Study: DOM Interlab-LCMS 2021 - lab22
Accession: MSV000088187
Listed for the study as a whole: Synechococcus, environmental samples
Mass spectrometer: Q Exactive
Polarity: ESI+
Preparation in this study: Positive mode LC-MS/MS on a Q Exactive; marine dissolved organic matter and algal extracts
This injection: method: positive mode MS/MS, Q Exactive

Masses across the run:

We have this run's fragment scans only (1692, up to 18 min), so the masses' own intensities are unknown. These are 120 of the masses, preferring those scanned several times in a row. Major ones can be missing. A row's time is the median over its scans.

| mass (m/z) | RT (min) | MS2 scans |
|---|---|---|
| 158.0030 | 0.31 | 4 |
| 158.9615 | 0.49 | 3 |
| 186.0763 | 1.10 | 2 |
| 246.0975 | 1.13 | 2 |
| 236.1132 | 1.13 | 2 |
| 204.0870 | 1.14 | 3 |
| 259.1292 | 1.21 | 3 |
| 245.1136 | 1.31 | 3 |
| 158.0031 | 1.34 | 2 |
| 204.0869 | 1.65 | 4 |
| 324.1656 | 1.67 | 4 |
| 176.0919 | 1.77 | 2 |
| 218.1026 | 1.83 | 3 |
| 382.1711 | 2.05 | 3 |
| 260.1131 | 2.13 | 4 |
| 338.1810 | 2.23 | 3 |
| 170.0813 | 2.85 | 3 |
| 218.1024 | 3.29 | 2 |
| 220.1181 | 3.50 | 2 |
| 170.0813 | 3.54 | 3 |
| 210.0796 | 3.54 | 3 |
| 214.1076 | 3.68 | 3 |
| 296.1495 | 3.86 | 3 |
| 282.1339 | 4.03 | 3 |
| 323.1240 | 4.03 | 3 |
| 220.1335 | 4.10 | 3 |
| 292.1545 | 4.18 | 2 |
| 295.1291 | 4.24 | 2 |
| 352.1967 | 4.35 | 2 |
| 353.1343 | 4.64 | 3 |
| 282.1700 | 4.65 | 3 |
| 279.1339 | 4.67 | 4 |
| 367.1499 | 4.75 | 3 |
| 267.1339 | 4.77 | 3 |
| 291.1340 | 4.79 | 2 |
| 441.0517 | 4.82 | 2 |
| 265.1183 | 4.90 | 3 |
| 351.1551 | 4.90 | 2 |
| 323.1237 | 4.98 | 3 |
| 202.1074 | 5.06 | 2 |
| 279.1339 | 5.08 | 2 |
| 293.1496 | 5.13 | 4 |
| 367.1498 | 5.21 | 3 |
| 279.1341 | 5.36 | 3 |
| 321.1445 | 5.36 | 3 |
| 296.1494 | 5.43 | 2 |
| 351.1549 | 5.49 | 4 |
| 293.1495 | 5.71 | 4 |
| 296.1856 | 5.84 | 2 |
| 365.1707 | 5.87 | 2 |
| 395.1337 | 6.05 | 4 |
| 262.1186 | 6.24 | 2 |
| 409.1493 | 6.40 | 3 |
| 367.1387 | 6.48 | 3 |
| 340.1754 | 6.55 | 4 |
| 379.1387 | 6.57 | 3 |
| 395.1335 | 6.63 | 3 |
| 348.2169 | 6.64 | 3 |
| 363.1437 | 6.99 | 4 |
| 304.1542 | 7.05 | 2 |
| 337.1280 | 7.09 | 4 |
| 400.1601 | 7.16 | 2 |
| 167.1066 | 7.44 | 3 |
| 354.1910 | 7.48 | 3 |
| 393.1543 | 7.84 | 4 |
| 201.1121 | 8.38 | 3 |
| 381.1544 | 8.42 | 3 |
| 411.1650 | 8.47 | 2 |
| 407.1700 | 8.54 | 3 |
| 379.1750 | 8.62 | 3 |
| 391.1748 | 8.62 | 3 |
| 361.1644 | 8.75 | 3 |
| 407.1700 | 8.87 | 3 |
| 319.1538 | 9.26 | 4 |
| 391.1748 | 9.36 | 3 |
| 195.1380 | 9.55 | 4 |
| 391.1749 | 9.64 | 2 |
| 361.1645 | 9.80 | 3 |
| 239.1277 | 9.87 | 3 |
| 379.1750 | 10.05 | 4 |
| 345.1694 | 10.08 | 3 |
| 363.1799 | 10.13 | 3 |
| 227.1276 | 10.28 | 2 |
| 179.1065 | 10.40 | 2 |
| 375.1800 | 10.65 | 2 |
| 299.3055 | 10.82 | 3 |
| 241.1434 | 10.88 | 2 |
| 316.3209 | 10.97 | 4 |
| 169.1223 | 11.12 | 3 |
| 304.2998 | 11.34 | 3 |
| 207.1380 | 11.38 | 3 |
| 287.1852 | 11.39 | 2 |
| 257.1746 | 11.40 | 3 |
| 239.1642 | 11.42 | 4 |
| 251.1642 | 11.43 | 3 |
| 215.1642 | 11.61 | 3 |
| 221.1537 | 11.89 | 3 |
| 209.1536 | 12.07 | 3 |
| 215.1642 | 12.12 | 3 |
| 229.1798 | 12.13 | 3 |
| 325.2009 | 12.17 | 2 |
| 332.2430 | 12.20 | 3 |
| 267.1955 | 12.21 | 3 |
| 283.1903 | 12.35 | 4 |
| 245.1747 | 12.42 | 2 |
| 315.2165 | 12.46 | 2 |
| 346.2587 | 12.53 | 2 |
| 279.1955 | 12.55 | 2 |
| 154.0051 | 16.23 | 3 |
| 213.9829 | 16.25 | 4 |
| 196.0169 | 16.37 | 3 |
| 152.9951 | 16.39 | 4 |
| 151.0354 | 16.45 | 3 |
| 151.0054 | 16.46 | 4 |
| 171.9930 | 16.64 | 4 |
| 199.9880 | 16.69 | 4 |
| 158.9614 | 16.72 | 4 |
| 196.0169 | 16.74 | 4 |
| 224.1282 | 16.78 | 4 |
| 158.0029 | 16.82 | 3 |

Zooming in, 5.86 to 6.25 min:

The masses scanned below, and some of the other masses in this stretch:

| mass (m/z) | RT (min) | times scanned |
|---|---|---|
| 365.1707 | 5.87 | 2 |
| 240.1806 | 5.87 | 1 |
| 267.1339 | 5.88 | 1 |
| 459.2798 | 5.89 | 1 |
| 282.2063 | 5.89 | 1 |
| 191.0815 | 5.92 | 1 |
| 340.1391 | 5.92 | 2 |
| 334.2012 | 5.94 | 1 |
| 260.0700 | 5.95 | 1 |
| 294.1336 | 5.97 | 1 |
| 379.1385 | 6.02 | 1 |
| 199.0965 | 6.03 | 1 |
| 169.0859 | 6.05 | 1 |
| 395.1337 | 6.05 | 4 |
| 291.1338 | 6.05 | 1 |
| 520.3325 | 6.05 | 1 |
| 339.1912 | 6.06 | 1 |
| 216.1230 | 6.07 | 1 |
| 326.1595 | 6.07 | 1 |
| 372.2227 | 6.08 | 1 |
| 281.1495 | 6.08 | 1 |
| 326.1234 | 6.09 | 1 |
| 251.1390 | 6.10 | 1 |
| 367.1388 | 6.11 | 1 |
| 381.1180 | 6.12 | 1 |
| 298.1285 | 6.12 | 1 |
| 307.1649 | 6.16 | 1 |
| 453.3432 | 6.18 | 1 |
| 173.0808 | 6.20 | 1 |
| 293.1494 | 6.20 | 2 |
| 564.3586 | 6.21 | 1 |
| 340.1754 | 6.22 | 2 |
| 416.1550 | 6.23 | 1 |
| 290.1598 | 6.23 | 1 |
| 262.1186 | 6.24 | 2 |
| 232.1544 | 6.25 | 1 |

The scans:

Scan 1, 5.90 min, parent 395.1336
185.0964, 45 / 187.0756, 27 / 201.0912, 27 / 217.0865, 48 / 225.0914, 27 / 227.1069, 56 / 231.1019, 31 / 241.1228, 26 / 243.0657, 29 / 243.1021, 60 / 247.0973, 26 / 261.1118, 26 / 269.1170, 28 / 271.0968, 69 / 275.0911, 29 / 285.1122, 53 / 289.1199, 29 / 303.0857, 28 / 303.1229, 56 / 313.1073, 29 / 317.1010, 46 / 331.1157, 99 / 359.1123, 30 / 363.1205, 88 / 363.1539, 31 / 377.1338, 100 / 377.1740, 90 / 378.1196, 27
Tentative composition C19H23O9+.
Assigned peaks: m/z 359.1123 C19H19O7+ loss of 2 H2O; m/z 317.1010 C17H17O6+ loss of C2H6O3; m/z 313.1073 C18H17O5+; m/z 303.1229 C17H19O5+ loss of C2H4O4; m/z 303.0857 C16H15O6+ loss of C3H8O3; m/z 285.1122 C17H17O4+ loss of C2H6O5; m/z 275.0911 C15H15O5+ loss of C4H8O4; m/z 271.0968 C16H15O4+ loss of C3H8O5; m/z 269.1170 C17H17O3+ loss of C2H6O6; m/z 261.1118 C15H17O4+ loss of C4H6O5; m/z 247.0973 C14H15O4+ loss of C5H8O5; m/z 243.1021 C15H15O3+ loss of C4H8O6; m/z 243.0657 C14H11O4+ loss of C5H12O5; m/z 241.1228 C16H17O2+ loss of C3H6O7; m/z 231.1019 C14H15O3+ loss of C5H8O6; m/z 227.1069 C15H15O2+ loss of C4H8O7; m/z 225.0914 C15H13O2+ loss of C4H10O7; m/z 217.0865 C13H13O3+ loss of C6H10O6; m/z 201.0912 C13H13O2+ loss of C6H10O7; m/z 187.0756 C12H11O2+; m/z 185.0964 C13H13O+

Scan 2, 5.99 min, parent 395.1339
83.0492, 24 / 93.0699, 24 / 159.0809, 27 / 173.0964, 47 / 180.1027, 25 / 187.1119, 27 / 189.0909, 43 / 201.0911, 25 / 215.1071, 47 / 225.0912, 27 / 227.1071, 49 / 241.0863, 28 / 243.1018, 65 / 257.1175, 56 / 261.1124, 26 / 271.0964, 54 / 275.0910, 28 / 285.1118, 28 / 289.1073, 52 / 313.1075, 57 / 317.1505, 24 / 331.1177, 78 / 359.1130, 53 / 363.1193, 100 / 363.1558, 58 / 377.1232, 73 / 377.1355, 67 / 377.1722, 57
Tentative composition C19H23O9+.
Assigned peaks: m/z 377.1232 C19H21O8+ loss of H2O; m/z 359.1130 C19H19O7+ loss of 2 H2O; m/z 331.1177 C18H19O6+ loss of CH2O2 + H2O; m/z 313.1075 C18H17O5+; m/z 289.1073 C16H17O5+ loss of C3H6O4; m/z 285.1118 C17H17O4+ loss of C2H6O5; m/z 275.0910 C15H15O5+ loss of C4H8O4; m/z 271.0964 C16H15O4+ loss of C3H8O5; m/z 261.1124 C15H17O4+ loss of C4H6O5; m/z 257.1175 C16H17O3+ loss of C3H6O6; m/z 243.1018 C15H15O3+ loss of C4H8O6; m/z 241.0863 C15H13O3+ loss of C4H10O6; m/z 227.1071 C15H15O2+ loss of C4H8O7; m/z 225.0912 C15H13O2+ loss of C4H10O7; m/z 215.1071 C14H15O2+ loss of C5H8O7; m/z 201.0911 C13H13O2+ loss of C6H10O7; m/z 189.0909 C12H13O2+; m/z 187.1119 C13H15O+; m/z 173.0964 C12H13O+; m/z 159.0809 C11H11O+; m/z 93.0699 C7H9+; m/z 83.0492 C5H7O+

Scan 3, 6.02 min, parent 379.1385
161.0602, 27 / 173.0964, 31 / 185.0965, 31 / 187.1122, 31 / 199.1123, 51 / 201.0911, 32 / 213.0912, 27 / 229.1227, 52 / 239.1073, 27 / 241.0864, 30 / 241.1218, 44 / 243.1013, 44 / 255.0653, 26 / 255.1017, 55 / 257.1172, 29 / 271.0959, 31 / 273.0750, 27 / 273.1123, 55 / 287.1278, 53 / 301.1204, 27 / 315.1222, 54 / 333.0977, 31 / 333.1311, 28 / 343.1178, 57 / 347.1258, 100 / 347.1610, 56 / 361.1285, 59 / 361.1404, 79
Tentative composition C19H23O8+.
Assigned peaks: m/z 361.1285 C19H21O7+ loss of H2O; m/z 343.1178 C19H19O6+ loss of 2 H2O; m/z 333.0977 C17H17O7+ loss of C2H6O; m/z 315.1222 C18H19O5+ loss of CH2O2 + H2O; m/z 287.1278 C17H19O4+ loss of C2H4O4; m/z 273.1123 C16H17O4+ loss of C3H6O4; m/z 273.0750 C15H13O5+ loss of C4H10O3; m/z 271.0959 C16H15O4+ loss of C3H8O4; m/z 257.1172 C16H17O3+ loss of C3H6O5; m/z 255.1017 C16H15O3+ loss of C3H8O5; m/z 243.1013 C15H15O3+ loss of C4H8O5; m/z 241.1218 C16H17O2+ loss of C3H6O6; m/z 241.0864 C15H13O3+ loss of C4H10O5; m/z 239.1073 C16H15O2+ loss of C3H8O6; m/z 229.1227 C15H17O2+ loss of C4H6O6; m/z 213.0912 C14H13O2+ loss of C5H10O6; m/z 201.0911 C13H13O2+ loss of C6H10O6; m/z 199.1123 C14H15O+ loss of C5H8O7; m/z 187.1122 C13H15O+ loss of C6H8O7; m/z 185.0965 C13H13O+ loss of C6H10O7; m/z 173.0964 C12H13O+; m/z 161.0602 C10H9O2+

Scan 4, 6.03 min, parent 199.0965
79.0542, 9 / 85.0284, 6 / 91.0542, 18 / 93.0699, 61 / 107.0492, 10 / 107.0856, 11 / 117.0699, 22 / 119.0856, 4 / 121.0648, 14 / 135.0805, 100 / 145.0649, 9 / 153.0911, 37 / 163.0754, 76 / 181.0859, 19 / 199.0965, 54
The ion is C10H15O4+.
Assigned peaks: m/z 199.0965 C10H15O4+ precursor; m/z 181.0859 C10H13O3+ loss of H2O; m/z 163.0754 C10H11O2+ loss of 2 H2O; m/z 153.0911 C9H13O2+ loss of CH2O2; m/z 145.0649 C10H9O+ loss of 3 H2O; m/z 135.0805 C9H11O+ loss of CH2O2 + H2O; m/z 121.0648 C8H9O+ loss of C2H6O3; m/z 119.0856 C9H11+ loss of CH4O4; m/z 117.0699 C9H9+; m/z 107.0856 C8H11+ loss of C2H4O4; m/z 107.0492 C7H7O+ loss of C3H8O3; m/z 93.0699 C7H9+ loss of C3H6O4; m/z 91.0542 C7H7+ loss of C3H8O4; m/z 85.0284 C4H5O2+ loss of C6H10O2; m/z 79.0542 C6H7+ loss of C4H8O4

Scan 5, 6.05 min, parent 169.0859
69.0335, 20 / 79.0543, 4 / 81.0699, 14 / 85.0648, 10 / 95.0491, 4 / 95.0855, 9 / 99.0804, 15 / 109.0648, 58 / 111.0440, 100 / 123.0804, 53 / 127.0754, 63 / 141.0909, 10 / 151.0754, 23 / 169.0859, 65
The ion is C9H13O3+.
Candidates for C9H12O3 [M+H]+, with the chance of each: 3-methyl-2-(3-oxobutyl)-2H-furan-5-one, CC(=O)CCC1OC(=O)C=C1C, p=0.18; Epoxyoxophorone, CC1(C)CC(=O)C2OC2(C)C1=O, p=0.04; 2-(3-oxobutyl)cyclopentane-1,3-dione, CC(=O)CCC1C(=O)CCC1=O, p=0.03; CC(=O)CCC1=C(C)COC1=O (in silico), p=0.03; something else, p=0.72
Assigned peaks: m/z 169.0859 C9H13O3+ precursor; m/z 151.0754 C9H11O2+ loss of H2O; m/z 141.0909 C8H13O2+ loss of CO; m/z 127.0754 C7H11O2+ loss of C2H2O; m/z 123.0804 C8H11O+ loss of CH2O2; m/z 111.0440 C6H7O2+ loss of C3H6O; m/z 109.0648 C7H9O+ loss of C2H4O2; m/z 99.0804 C6H11O+ loss of C3H2O2; m/z 95.0855 C7H11+ loss of C2H2O3; m/z 95.0491 C6H7O+ loss of C3H6O2; m/z 85.0648 C5H9O+ loss of C4H4O2; m/z 81.0699 C6H9+ loss of C3H4O3; m/z 79.0543 C6H7+ loss of C3H6O3; m/z 69.0335 C4H5O+ loss of C5H8O2

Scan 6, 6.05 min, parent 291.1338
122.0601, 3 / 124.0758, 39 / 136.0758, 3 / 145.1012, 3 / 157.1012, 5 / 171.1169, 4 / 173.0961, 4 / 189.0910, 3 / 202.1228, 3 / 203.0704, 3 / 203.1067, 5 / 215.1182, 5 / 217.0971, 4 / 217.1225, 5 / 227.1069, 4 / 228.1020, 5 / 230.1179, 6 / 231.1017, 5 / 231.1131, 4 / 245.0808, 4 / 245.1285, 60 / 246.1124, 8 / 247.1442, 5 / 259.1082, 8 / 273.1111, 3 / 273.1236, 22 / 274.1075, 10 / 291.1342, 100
The ion is C15H19N2O4+.
Assigned peaks: m/z 291.1342 C15H19N2O4+ precursor; m/z 274.1075 C15H16NO4+ loss of NH3; m/z 273.1236 C15H17N2O3+ loss of H2O; m/z 259.1082 C14H15N2O3+ loss of CH4O; m/z 247.1442 C14H19N2O2+ loss of CO2; m/z 246.1124 C14H16NO3+ loss of CH3NO; m/z 245.1285 C14H17N2O2+ loss of CH2O2; m/z 245.0808 C14H13O4+ loss of CH6N2; m/z 231.1131 C13H15N2O2+ loss of C2H4O2; m/z 231.1017 C14H15O3+ loss of CH4N2O; m/z 230.1179 C14H16NO2+ loss of CH3NO2; m/z 228.1020 C14H14NO2+ loss of CH5NO2; m/z 217.1225 C14H17O2+ loss of CH2N2O2; m/z 217.0971 C12H13N2O2+ loss of C3H6O2; m/z 215.1182 C13H15N2O+ loss of C2H4O3; m/z 203.1067 C13H15O2+ loss of C2H4N2O2; m/z 203.0704 C12H11O3+ loss of C3H8N2O; m/z 202.1228 C13H16NO+ loss of C2H3NO3; m/z 189.0910 C12H13O2+ loss of C3H6N2O2; m/z 173.0961 C12H13O+ loss of C3H6N2O3; m/z 171.1169 C13H15+ loss of C2H4N2O4; m/z 157.1012 C12H13+ loss of C3H6N2O4; m/z 145.1012 C11H13+ loss of C4H6N2O4; m/z 136.0758 C8H10NO+ loss of C7H9NO3; m/z 124.0758 C7H10NO+ loss of C8H9NO3; m/z 122.0601 C7H8NO+ loss of C8H11NO3

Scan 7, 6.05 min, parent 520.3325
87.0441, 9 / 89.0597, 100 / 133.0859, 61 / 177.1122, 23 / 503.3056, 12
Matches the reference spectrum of undecaethylene glycol. Formula C22H46O12, ion [M+NH4]+, structure OCCOCCOCCOCCOCCOCCOCCOCCOCCOCCOCCO.
Assigned peaks: m/z 503.3056 C22H47O12+ loss of NH3; m/z 177.1122 C8H17O4+; m/z 133.0859 C6H13O3+; m/z 89.0597 C4H9O2+; m/z 87.0441 C4H7O2+

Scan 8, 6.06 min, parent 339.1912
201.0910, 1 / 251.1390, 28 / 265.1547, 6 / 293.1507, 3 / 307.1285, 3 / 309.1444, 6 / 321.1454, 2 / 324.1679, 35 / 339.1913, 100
Tentative composition C17H27N2O5+. A better scan would help confirm this.
Assigned peaks: m/z 339.1913 C17H27N2O5+ precursor; m/z 324.1679 C16H24N2O5+•; m/z 309.1444 C15H21N2O5+ loss of C2H6; m/z 293.1507 C15H21N2O4+ loss of C2H6O; m/z 265.1547 C14H21N2O3+ loss of C3H6O2; m/z 251.1390 C13H19N2O3+ loss of C4H8O2

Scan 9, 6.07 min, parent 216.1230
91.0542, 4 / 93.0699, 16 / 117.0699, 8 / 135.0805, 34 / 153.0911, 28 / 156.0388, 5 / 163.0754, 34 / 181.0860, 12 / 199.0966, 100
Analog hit: Isolactarorufin | CC1(C)CC2C(C1)C(C)(O)C13CC1(COC3=O)C2O | [M+NH4]+ | delta -68.0626 | -C5H8. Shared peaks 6, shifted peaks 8. Likely C10H14O4, observed as [M+NH4]+. The scaffold is a hypothesis.
Assigned peaks: m/z 199.0966 C10H15O4+ loss of NH3; m/z 181.0860 C10H13O3+ loss of H2O + NH3; m/z 163.0754 C10H11O2+ loss of 2 H2O + NH3; m/z 153.0911 C9H13O2+ loss of CH5NO2; m/z 135.0805 C9H11O+; m/z 117.0699 C9H9+; m/z 93.0699 C7H9+ loss of C3H9NO4; m/z 91.0542 C7H7+

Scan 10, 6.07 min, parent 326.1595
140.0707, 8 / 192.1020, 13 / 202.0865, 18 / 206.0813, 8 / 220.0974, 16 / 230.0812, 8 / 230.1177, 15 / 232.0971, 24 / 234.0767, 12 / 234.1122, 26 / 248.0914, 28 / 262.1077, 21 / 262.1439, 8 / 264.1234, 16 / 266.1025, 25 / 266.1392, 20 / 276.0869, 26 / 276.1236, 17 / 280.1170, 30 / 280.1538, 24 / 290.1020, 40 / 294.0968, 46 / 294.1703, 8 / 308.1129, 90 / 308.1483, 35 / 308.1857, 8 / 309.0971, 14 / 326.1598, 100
Ion C16H24NO6+, likely [M+H]+ of C16H23NO6; structure open.
Assigned peaks: m/z 326.1598 C16H24NO6+ precursor; m/z 308.1483 C16H22NO5+ loss of H2O; m/z 280.1538 C15H22NO4+ loss of CH2O2; m/z 276.1236 C15H18NO4+; m/z 266.1392 C14H20NO4+ loss of C2H4O2; m/z 266.1025 C13H16NO5+ loss of C3H8O; m/z 264.1234 C14H18NO4+ loss of C2H6O2; m/z 262.1439 C15H20NO3+ loss of CH2O2 + H2O; m/z 262.1077 C14H16NO4+; m/z 248.0914 C13H14NO4+; m/z 234.1122 C13H16NO3+ loss of C3H8O3; m/z 232.0971 C13H14NO3+; m/z 230.1177 C14H16NO2+; m/z 230.0812 C13H12NO3+; m/z 220.0974 C12H14NO3+ loss of C4H10O3; m/z 206.0813 C11H12NO3+ loss of C5H12O3; m/z 192.1020 C11H14NO2+ loss of C5H10O4; m/z 140.0707 C7H10NO2+ loss of C9H14O4

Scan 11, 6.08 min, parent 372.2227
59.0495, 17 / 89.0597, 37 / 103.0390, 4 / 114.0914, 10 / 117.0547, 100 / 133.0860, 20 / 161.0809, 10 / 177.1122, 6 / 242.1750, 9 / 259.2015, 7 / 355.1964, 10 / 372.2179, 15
The ion is C15H34NO9+.
Assigned peaks: m/z 355.1964 C15H31O9+ loss of NH3; m/z 242.1750 C13H24NO3+; m/z 177.1122 C8H17O4+ loss of C7H17NO5; m/z 161.0809 C7H13O4+; m/z 133.0860 C6H13O3+; m/z 117.0547 C5H9O3+; m/z 103.0390 C4H7O3+; m/z 89.0597 C4H9O2+; m/z 59.0495 C3H7O+

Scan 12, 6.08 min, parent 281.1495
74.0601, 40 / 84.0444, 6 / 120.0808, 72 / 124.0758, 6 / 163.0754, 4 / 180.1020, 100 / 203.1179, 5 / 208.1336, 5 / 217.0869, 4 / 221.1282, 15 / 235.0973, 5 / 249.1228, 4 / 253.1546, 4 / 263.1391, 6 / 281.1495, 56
Ion C14H21N2O4+, likely [M+H]+ of C14H20N2O4; structure open.
Candidates for C14H20N2O4 [M+H]+, with the chance of each: COC(=O)C(Cc1ccccc1)NC(=O)C(N)C(C)O (in silico), p=0.21; something else, p=0.79
Assigned peaks: m/z 281.1495 C14H21N2O4+ precursor; m/z 263.1391 C14H19N2O3+ loss of H2O; m/z 253.1546 C13H21N2O3+ loss of CO; m/z 249.1228 C13H17N2O3+ loss of CH4O; m/z 235.0973 C13H15O4+ loss of CH6N2; m/z 221.1282 C12H17N2O2+ loss of C2H4O2; m/z 217.0869 C13H13O3+; m/z 208.1336 C12H18NO2+ loss of C2H3NO2; m/z 203.1179 C12H15N2O+ loss of C2H6O3; m/z 180.1020 C10H14NO2+ loss of C4H7NO2; m/z 163.0754 C10H11O2+ loss of C4H10N2O2; m/z 124.0758 C7H10NO+ loss of C7H11NO3; m/z 120.0808 C8H10N+ loss of C6H11NO4; m/z 84.0444 C4H6NO+ loss of C10H15NO3; m/z 74.0601 C3H8NO+

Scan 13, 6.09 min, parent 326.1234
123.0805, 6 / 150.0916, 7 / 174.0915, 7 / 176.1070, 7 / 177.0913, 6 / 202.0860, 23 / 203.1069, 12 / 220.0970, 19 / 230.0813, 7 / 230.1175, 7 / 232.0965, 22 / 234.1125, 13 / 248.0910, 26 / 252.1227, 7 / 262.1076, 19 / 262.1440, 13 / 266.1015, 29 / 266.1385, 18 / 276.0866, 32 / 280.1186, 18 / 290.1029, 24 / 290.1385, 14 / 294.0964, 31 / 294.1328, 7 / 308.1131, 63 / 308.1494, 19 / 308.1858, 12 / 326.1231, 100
Ion C15H20NO7+, likely [M+H]+ of C15H19NO7; structure open.
Assigned peaks: m/z 326.1231 C15H20NO7+ precursor; m/z 308.1131 C15H18NO6+ loss of H2O; m/z 294.0964 C14H16NO6+ loss of CH4O; m/z 290.1029 C15H16NO5+ loss of 2 H2O; m/z 280.1186 C14H18NO5+ loss of CH2O2; m/z 276.0866 C14H14NO5+; m/z 266.1015 C13H16NO5+ loss of C2H4O2; m/z 262.1076 C14H16NO4+ loss of CH2O2 + H2O; m/z 252.1227 C13H18NO4+ loss of C2H2O3; m/z 248.0910 C13H14NO4+ loss of C2H6O3; m/z 234.1125 C13H16NO3+ loss of C2H4O4; m/z 232.0965 C13H14NO3+ loss of C2H6O4; m/z 230.1175 C14H16NO2+ loss of CH4O5; m/z 230.0813 C13H12NO3+; m/z 220.0970 C12H14NO3+ loss of C3H6O4; m/z 203.1069 C13H15O2+ loss of C2H5NO5; m/z 202.0860 C12H12NO2+ loss of C3H8O5; m/z 177.0913 C11H13O2+ loss of C4H7NO5; m/z 176.1070 C11H14NO+ loss of C4H6O6; m/z 174.0915 C11H12NO+ loss of C4H8O6; m/z 150.0916 C9H12NO+ loss of C6H8O6; m/z 123.0805 C8H11O+

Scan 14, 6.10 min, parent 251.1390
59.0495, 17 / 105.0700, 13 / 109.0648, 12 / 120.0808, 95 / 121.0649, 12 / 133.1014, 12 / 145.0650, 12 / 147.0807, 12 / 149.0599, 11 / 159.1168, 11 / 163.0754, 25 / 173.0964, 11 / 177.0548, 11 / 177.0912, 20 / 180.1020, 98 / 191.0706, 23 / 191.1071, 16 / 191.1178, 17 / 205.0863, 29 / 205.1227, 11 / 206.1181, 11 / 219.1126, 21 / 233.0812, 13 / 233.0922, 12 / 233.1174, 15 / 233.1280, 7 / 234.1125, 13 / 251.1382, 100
The ion is C13H19N2O3+.
Assigned peaks: m/z 251.1382 C13H19N2O3+ precursor; m/z 234.1125 C13H16NO3+ loss of NH3; m/z 233.1280 C13H17N2O2+ loss of H2O; m/z 219.1126 C12H15N2O2+ loss of CH4O; m/z 206.1181 C12H16NO2+ loss of CH3NO; m/z 205.0863 C12H13O3+ loss of CH6N2; m/z 191.1178 C11H15N2O+ loss of C2H4O2; m/z 191.1071 C12H15O2+ loss of CH4N2O; m/z 191.0706 C11H11O3+ loss of C2H8N2; m/z 180.1020 C10H14NO2+ loss of C3H5NO; m/z 177.0912 C11H13O2+ loss of C2H6N2O; m/z 177.0548 C10H9O3+ loss of C3H10N2; m/z 173.0964 C12H13O+ loss of CH6N2O2; m/z 163.0754 C10H11O2+ loss of C3H8N2O; m/z 159.1168 C12H15+ loss of CH4N2O3; m/z 149.0599 C9H9O2+ loss of C4H10N2O; m/z 147.0807 C10H11O+ loss of C3H8N2O2; m/z 145.0650 C10H9O+ loss of C3H10N2O2; m/z 133.1014 C10H13+ loss of C3H6N2O3; m/z 121.0649 C8H9O+ loss of C5H10N2O2; m/z 120.0808 C8H10N+ loss of C5H9NO3; m/z 109.0648 C7H9O+ loss of C6H10N2O2; m/z 105.0700 C8H9+ loss of C5H10N2O3; m/z 59.0495 C3H7O+ loss of C10H12N2O2

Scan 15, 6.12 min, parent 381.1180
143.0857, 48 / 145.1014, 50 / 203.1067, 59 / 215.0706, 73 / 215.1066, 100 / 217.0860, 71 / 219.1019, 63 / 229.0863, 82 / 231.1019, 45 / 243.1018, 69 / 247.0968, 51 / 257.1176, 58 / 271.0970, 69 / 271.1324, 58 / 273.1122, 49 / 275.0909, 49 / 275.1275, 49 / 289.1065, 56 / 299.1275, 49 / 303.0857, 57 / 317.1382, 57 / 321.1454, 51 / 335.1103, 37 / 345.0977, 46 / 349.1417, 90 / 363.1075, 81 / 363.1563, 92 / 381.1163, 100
Tentative composition C18H21O9+.
Candidates for C18H20O9 [M+H]+, with the chance of each: CC12C(=O)OC3C1C(C)(C1=CC(=O)OC(C(O)CO)C14OC34)C1OC1C2O, p=0.19; something else, p=0.81
Assigned peaks: m/z 381.1163 C18H21O9+ precursor; m/z 363.1075 C18H19O8+ loss of H2O; m/z 345.0977 C18H17O7+ loss of 2 H2O; m/z 303.0857 C16H15O6+ loss of C2H6O3; m/z 289.1065 C16H17O5+ loss of C2H4O4; m/z 275.1275 C16H19O4+ loss of C2H2O5; m/z 275.0909 C15H15O5+ loss of C3H6O4; m/z 273.1122 C16H17O4+ loss of C2H4O5; m/z 271.0970 C16H15O4+ loss of C2H6O5; m/z 257.1176 C16H17O3+ loss of C2H4O6; m/z 247.0968 C14H15O4+ loss of C4H6O5; m/z 243.1018 C15H15O3+ loss of C3H6O6; m/z 231.1019 C14H15O3+ loss of C4H6O6; m/z 229.0863 C14H13O3+ loss of C4H8O6; m/z 219.1019 C13H15O3+ loss of C5H6O6; m/z 217.0860 C13H13O3+ loss of C5H8O6; m/z 215.1066 C14H15O2+ loss of C4H6O7; m/z 215.0706 C13H11O3+ loss of C5H10O6; m/z 203.1067 C13H15O2+ loss of C5H6O7; m/z 145.1014 C11H13+; m/z 143.0857 C11H11+

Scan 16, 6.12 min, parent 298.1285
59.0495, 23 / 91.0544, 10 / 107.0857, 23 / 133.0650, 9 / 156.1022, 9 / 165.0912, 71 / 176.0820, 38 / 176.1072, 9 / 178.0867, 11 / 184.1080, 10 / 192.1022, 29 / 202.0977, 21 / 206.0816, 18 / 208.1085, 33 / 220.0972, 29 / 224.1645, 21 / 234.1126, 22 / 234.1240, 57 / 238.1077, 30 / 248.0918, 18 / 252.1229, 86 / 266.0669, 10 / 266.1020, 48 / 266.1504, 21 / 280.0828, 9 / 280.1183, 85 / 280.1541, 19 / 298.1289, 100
Ion C14H20NO6+, likely [M+H]+ of C14H19NO6; structure open.
Assigned peaks: m/z 298.1289 C14H20NO6+ precursor; m/z 280.1183 C14H18NO5+ loss of H2O; m/z 266.1020 C13H16NO5+ loss of CH4O; m/z 252.1229 C13H18NO4+ loss of CH2O2; m/z 248.0918 C13H14NO4+; m/z 238.1077 C12H16NO4+ loss of C2H4O2; m/z 234.1126 C13H16NO3+ loss of CH2O2 + H2O; m/z 220.0972 C12H14NO3+ loss of C2H6O3; m/z 208.1085 C12H16O3+•; m/z 206.0816 C11H12NO3+ loss of C3H8O3; m/z 192.1022 C11H14NO2+ loss of C3H6O4; m/z 176.1072 C11H14NO+ loss of C3H6O5; m/z 165.0912 C10H13O2+ loss of C4H7NO4; m/z 156.1022 C8H14NO2+ loss of C6H6O4; m/z 133.0650 C9H9O+ loss of C5H11NO5; m/z 107.0857 C8H11+ loss of C6H9NO6; m/z 91.0544 C7H7+; m/z 59.0495 C3H7O+

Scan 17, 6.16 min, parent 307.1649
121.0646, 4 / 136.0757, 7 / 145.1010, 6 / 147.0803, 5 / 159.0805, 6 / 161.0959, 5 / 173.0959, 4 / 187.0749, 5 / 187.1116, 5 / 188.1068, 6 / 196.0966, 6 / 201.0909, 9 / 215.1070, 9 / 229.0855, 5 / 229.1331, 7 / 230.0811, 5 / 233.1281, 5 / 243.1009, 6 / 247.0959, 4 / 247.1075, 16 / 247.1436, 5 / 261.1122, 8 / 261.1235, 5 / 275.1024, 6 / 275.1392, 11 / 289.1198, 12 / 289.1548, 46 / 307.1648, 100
Ion C16H23N2O4+, likely [M+H]+ of C16H22N2O4; structure open.
Assigned peaks: m/z 307.1648 C16H23N2O4+ precursor; m/z 289.1548 C16H21N2O3+ loss of H2O; m/z 275.1392 C15H19N2O3+ loss of CH4O; m/z 261.1235 C14H17N2O3+ loss of C2H6O; m/z 261.1122 C15H17O4+ loss of CH6N2; m/z 247.1436 C14H19N2O2+ loss of C2H4O2; m/z 247.1075 C13H15N2O3+ loss of C3H8O; m/z 247.0959 C14H15O4+ loss of C2H8N2; m/z 243.1009 C15H15O3+; m/z 233.1281 C13H17N2O2+ loss of C3H6O2; m/z 230.0811 C13H12NO3+; m/z 229.1331 C14H17N2O+ loss of C2H6O3; m/z 229.0855 C14H13O3+; m/z 215.1070 C14H15O2+ loss of C2H8N2O2; m/z 201.0909 C13H13O2+ loss of C3H10N2O2; m/z 196.0966 C10H14NO3+ loss of C6H9NO; m/z 188.1068 C12H14NO+ loss of C4H9NO3; m/z 187.1116 C13H15O+ loss of C3H8N2O3; m/z 187.0749 C12H11O2+ loss of C4H12N2O2; m/z 173.0959 C12H13O+ loss of C4H10N2O3; m/z 161.0959 C11H13O+ loss of C5H10N2O3; m/z 159.0805 C11H11O+ loss of C5H12N2O3; m/z 147.0803 C10H11O+ loss of C6H12N2O3; m/z 145.1010 C11H13+ loss of C5H10N2O4; m/z 136.0757 C8H10NO+ loss of C8H13NO3; m/z 121.0646 C8H9O+ loss of C8H14N2O3

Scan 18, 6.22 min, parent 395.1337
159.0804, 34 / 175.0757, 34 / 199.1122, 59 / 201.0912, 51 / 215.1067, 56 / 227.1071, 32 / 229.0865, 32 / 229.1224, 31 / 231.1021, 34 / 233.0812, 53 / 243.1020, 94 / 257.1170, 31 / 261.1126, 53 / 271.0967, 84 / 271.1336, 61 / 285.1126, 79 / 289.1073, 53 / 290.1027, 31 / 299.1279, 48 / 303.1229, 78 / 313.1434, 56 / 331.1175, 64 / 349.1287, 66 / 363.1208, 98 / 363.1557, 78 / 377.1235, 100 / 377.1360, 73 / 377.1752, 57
Ion C19H23O9+, likely [M+H]+ of C19H22O9; structure open.
Assigned peaks: m/z 377.1235 C19H21O8+ loss of H2O; m/z 349.1287 C18H21O7+ loss of CH2O2; m/z 331.1175 C18H19O6+ loss of CH2O2 + H2O; m/z 303.1229 C17H19O5+ loss of C2H4O4; m/z 299.1279 C18H19O4+ loss of CH4O5; m/z 289.1073 C16H17O5+ loss of C3H6O4; m/z 285.1126 C17H17O4+ loss of C2H6O5; m/z 271.1336 C17H19O3+ loss of C2H4O6; m/z 271.0967 C16H15O4+ loss of C3H8O5; m/z 261.1126 C15H17O4+ loss of C4H6O5; m/z 257.1170 C16H17O3+ loss of C3H6O6; m/z 243.1020 C15H15O3+ loss of C4H8O6; m/z 233.0812 C13H13O4+ loss of C6H10O5; m/z 231.1021 C14H15O3+ loss of C5H8O6; m/z 229.1224 C15H17O2+ loss of C4H6O7; m/z 229.0865 C14H13O3+ loss of C5H10O6; m/z 227.1071 C15H15O2+ loss of C4H8O7; m/z 215.1067 C14H15O2+ loss of C5H8O7; m/z 201.0912 C13H13O2+ loss of C6H10O7; m/z 199.1122 C14H15O+ loss of C5H8O8; m/z 175.0757 C11H11O2+; m/z 159.0804 C11H11O+

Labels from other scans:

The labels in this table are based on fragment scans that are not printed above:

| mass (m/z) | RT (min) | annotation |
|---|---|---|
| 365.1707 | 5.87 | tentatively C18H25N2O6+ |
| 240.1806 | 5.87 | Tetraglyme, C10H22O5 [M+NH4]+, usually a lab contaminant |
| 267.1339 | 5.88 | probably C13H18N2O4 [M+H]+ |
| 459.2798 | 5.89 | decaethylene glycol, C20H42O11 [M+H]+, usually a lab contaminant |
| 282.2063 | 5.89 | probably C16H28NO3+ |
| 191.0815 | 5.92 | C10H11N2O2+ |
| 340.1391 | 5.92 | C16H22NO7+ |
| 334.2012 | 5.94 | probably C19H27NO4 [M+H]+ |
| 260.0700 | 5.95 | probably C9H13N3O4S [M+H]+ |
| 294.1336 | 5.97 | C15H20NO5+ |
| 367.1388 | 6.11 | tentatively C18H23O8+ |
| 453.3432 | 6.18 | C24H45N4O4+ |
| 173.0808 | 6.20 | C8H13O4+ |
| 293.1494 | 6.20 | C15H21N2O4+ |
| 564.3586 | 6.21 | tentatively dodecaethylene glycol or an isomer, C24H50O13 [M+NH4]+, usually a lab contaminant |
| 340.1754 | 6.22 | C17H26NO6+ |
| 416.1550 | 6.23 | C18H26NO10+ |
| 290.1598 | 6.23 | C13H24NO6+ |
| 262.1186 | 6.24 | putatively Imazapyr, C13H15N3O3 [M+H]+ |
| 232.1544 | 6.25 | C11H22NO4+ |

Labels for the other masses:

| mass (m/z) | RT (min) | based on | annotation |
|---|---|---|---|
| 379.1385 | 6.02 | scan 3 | tentatively C19H23O8+ |
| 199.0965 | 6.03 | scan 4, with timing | probably [M+H]+ of the molecule that gives 216.1230 (C10H14O4) |
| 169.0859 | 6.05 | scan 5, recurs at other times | C9H13O3+ (perhaps background, or a peak's tail) |
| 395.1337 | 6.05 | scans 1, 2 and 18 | probably C19H22O9 [M+H]+ |
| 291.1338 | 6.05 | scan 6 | C15H19N2O4+ |
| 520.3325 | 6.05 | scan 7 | putatively undecaethylene glycol, C22H46O12 [M+NH4]+, usually a lab contaminant |
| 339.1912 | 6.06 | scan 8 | tentatively C17H27N2O5+ |
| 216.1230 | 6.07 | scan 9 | probably C10H14O4 [M+NH4]+ |
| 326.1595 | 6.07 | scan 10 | probably C16H23NO6 [M+H]+ |
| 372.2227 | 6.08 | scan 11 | C15H34NO9+ |
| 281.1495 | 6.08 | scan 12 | probably C14H20N2O4 [M+H]+ |
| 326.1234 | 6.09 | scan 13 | probably C15H19NO7 [M+H]+ |
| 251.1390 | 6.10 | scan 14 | C13H19N2O3+ |
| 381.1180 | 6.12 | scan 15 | tentatively C18H21O9+ |
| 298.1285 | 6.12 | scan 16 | probably C14H19NO6 [M+H]+ |
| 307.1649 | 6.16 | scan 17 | probably C16H22N2O4 [M+H]+ |

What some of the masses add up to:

- At 6.07 min, 2 masses probably come from one molecule, C10H14O4: 216.1230 [M+NH4]+ and 199.0965 [M+H]+.